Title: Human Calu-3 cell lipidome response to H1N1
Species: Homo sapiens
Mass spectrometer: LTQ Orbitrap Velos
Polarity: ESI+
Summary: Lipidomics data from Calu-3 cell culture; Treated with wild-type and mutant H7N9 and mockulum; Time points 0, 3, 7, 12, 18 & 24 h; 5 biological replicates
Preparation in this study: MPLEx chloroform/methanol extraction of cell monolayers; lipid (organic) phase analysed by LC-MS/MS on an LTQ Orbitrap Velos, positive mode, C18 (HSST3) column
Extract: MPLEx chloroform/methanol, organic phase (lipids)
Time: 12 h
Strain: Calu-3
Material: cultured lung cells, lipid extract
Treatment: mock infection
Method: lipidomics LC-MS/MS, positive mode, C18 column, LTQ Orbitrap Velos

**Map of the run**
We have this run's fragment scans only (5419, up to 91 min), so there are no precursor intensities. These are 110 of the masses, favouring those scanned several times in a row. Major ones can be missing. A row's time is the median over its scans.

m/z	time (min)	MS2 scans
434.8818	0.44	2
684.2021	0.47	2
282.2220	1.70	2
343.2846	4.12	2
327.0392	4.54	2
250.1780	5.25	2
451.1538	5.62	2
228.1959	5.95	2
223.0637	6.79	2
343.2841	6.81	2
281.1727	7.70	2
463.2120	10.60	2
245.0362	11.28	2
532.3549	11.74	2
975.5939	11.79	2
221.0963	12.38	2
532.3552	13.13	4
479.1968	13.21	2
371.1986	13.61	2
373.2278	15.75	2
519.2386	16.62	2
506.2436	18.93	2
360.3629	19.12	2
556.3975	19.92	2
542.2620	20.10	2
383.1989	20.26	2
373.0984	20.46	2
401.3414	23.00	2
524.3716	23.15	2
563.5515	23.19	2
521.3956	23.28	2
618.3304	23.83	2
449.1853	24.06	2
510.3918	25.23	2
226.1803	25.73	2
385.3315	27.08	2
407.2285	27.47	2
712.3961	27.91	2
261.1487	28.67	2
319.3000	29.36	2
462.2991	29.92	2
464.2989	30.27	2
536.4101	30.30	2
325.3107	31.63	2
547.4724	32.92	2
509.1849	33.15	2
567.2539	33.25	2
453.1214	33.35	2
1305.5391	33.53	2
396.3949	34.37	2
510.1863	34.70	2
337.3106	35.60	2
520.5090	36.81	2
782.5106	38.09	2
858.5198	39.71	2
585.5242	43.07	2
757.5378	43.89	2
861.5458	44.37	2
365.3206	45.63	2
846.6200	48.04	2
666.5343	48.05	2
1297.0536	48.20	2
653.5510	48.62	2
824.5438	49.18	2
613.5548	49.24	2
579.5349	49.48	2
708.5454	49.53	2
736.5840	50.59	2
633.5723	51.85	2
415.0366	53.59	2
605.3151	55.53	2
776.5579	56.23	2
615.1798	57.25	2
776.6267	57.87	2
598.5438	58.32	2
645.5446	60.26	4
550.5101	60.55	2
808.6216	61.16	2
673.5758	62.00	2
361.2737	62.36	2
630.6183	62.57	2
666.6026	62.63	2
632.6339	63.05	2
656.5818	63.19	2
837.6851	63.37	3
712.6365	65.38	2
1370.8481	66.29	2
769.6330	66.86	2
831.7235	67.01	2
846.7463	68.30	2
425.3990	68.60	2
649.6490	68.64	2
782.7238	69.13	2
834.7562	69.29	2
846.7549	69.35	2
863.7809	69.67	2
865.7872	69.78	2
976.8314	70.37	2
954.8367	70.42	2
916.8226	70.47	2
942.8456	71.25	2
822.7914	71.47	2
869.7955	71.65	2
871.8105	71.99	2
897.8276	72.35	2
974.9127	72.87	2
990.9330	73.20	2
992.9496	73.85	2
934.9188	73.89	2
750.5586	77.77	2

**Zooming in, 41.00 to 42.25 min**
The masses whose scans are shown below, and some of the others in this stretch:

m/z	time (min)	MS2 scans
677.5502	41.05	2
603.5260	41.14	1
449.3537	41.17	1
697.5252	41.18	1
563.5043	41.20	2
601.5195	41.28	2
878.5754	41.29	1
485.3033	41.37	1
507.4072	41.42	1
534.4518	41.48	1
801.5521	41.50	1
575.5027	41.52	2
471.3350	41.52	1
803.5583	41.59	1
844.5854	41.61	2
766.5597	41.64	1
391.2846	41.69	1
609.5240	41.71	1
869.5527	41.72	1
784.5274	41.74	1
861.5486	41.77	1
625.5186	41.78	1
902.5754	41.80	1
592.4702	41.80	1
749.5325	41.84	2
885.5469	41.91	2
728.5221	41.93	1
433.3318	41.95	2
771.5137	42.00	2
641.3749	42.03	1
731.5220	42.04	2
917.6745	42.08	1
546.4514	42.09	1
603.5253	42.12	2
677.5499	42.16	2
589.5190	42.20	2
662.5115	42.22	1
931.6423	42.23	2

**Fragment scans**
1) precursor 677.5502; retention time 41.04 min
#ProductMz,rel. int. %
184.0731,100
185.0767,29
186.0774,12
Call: Ion formula probably C37H76N2O6P+. The selected precursor is its M+2 isotope peak.

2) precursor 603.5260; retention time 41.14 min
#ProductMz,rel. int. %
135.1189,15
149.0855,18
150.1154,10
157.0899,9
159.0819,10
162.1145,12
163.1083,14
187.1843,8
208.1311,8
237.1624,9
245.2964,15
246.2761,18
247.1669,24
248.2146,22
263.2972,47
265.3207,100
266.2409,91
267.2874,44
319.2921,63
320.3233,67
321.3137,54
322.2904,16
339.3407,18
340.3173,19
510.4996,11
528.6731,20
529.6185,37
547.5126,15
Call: Ion formula probably C39H69O4+. The selected precursor is its M+2 isotope peak.

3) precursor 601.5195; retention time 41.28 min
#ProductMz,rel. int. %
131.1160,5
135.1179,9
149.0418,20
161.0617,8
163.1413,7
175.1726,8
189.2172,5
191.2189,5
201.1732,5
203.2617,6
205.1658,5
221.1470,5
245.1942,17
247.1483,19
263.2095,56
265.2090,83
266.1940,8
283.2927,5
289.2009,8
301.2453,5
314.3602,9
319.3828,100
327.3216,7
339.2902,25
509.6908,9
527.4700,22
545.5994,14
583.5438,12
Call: Ion formula probably C39H69O4+.

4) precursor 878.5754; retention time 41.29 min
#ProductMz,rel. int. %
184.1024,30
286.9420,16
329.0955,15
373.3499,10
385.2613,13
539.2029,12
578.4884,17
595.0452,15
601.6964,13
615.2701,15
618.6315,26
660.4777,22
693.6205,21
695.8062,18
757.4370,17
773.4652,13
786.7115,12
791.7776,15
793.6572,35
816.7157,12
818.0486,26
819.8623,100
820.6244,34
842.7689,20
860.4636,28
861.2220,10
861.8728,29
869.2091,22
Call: Ion formula probably C45H85NO13P+. Some main peaks are unassigned, so the spectrum may be mixed.

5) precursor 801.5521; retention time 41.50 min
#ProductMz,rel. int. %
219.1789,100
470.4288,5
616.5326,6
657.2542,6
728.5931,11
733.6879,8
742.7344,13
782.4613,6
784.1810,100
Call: Ion formula probably C48H73N4O6+. Another ion of the same compound would help confirm this. Some main peaks are unassigned, so the spectrum may be mixed.

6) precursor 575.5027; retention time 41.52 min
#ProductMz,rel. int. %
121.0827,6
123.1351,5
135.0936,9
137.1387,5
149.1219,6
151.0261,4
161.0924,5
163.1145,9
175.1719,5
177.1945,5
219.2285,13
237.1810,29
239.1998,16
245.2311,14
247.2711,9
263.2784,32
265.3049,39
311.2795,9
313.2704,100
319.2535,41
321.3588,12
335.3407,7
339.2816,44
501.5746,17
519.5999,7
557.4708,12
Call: Ion formula probably C37H67O4+.

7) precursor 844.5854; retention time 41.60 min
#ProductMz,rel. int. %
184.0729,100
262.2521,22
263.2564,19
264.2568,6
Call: Ion formula probably C49H83NO8P+. Likely class: Glycerophospholipids.

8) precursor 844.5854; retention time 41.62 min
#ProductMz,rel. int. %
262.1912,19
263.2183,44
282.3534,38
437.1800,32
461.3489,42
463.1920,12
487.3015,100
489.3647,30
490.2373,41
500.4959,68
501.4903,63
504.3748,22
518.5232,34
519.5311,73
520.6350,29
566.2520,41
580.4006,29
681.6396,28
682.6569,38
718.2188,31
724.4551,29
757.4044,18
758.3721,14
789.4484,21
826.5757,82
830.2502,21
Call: Ion formula probably C49H83NO8P+. A better scan would help confirm this.

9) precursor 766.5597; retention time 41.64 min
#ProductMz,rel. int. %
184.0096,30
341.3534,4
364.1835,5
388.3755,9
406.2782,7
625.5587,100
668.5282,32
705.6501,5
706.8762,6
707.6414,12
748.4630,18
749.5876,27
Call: Ion formula probably C40H81NO10P+.

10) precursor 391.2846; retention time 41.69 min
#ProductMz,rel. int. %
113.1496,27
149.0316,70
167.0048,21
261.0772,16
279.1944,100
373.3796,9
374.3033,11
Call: Ion formula probably C24H39O4+. Some main peaks are unassigned, so the spectrum may be mixed.

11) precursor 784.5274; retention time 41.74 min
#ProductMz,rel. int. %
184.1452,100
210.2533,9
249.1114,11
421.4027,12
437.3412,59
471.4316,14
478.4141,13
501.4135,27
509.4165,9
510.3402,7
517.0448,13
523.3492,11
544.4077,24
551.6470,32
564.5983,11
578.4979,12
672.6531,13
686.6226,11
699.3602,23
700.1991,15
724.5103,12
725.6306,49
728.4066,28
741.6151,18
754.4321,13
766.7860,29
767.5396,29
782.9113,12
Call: Ion formula probably C48H70N3O6+. Another ion of the same compound would help confirm this.

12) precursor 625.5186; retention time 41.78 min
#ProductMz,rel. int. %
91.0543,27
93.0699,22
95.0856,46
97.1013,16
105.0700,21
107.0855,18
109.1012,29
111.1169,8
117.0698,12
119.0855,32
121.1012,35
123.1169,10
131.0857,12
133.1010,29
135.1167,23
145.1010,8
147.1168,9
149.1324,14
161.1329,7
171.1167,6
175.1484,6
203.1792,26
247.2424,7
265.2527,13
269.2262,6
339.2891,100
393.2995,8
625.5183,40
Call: Likely formula C41H70O5 ([M+H-H2O]+, ion C41H69O4+).

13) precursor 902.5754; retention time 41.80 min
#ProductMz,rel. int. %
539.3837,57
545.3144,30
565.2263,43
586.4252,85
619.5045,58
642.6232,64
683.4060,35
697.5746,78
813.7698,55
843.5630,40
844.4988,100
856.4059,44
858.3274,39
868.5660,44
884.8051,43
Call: Ion formula probably C47H85NO13P+. Another ion of the same compound would help confirm this.

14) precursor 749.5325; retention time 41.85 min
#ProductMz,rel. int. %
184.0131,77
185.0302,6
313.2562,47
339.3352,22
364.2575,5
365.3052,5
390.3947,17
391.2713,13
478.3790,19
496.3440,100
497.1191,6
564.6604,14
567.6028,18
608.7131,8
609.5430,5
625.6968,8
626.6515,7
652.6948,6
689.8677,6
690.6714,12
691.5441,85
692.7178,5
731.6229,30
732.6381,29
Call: Ion formula probably C40H78O10P+. A better scan would help confirm this. Some main peaks are unassigned, so the spectrum may be mixed.

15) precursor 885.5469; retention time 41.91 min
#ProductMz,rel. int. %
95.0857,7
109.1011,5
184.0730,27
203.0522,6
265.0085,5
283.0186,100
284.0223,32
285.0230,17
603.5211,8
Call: Tentatively the lipid PI 36:2 (C45H83O13P, [M+Na]+).

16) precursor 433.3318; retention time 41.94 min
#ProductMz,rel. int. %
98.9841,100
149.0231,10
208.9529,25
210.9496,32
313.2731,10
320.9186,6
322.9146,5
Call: Ion formula probably C27H45O4+. Some main peaks are unassigned, so the spectrum may be mixed.

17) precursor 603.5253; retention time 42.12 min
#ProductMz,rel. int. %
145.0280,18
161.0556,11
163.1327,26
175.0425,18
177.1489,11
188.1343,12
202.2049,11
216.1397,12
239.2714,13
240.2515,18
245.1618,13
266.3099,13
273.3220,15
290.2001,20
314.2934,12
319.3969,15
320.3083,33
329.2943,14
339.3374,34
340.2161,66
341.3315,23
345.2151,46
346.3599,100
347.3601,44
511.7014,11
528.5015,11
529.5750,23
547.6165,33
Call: By mass alone: 163.1327 C8H19O3+.

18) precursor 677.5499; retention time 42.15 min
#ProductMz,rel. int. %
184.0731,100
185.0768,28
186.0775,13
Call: Likely inorganic or metal-containing ion. A better scan would help confirm this.

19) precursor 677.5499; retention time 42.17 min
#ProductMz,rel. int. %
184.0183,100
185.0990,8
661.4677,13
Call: Likely inorganic or metal-containing ion. A better scan would help confirm this.

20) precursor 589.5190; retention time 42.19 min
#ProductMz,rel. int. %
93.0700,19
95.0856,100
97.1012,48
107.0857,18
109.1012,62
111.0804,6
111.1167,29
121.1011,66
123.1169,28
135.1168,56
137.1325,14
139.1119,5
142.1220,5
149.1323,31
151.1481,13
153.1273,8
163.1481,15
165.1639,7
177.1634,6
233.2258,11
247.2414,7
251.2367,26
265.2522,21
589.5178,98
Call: Composition C38H69O4+; not identified further.

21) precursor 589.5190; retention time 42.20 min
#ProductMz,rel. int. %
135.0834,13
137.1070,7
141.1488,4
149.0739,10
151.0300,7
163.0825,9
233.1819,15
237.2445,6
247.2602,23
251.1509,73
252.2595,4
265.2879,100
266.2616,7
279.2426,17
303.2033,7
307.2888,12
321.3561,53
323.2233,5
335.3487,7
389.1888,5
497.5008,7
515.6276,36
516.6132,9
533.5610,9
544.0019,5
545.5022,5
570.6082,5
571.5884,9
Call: Composition C38H69O4+; not identified further. A better scan would help confirm this.

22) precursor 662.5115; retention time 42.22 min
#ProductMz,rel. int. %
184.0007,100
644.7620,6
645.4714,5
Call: Candidate ion formulas, none certain: C36H73NO7P+, score 0.55. If right, neutral C36H72NO7P, [M+H]+.

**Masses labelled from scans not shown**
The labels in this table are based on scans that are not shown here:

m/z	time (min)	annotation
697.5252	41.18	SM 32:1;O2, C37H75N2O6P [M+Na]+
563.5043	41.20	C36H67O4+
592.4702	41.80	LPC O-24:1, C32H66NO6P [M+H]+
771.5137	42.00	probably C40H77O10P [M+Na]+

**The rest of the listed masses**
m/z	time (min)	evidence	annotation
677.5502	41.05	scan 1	perhaps an isotope peak of C37H76N2O6P+
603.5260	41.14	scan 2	perhaps an isotope peak of C39H69O4+
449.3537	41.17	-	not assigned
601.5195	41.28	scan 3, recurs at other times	tentatively C39H69O4+ (perhaps background, or a peak's tail)
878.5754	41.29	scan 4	tentatively C45H85NO13P+ (the spectrum may be mixed)
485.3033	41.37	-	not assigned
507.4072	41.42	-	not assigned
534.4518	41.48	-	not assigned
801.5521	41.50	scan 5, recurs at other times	tentatively C48H73N4O6+ (the spectrum may be mixed) (perhaps background, or a peak's tail)
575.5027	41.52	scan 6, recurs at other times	tentatively C37H67O4+ (perhaps background, or a peak's tail)
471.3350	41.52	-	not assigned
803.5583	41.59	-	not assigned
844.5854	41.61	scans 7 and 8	tentatively C49H83NO8P+
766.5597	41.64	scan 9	tentatively C40H81NO10P+
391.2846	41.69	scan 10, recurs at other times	tentatively C24H39O4+ (the spectrum may be mixed) (perhaps background, or a peak's tail)
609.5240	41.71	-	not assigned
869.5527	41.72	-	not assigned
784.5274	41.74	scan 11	tentatively C48H70N3O6+
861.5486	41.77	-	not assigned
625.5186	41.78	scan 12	probably C41H70O5 [M+H-H2O]+
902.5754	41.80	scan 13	tentatively C47H85NO13P+
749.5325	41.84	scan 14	tentatively C40H78O10P+ (the spectrum may be mixed)
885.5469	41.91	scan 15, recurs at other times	tentatively PI 36:2, C45H83O13P [M+Na]+ (perhaps background, or a peak's tail)
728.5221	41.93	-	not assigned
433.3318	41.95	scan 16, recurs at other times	tentatively C27H45O4+ (the spectrum may be mixed) (perhaps background, or a peak's tail)
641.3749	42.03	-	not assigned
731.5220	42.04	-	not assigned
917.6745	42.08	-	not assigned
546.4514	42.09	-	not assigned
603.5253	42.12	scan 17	not assigned
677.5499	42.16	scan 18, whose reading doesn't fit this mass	not assigned
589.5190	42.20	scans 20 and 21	C38H69O4+
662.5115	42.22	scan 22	not assigned
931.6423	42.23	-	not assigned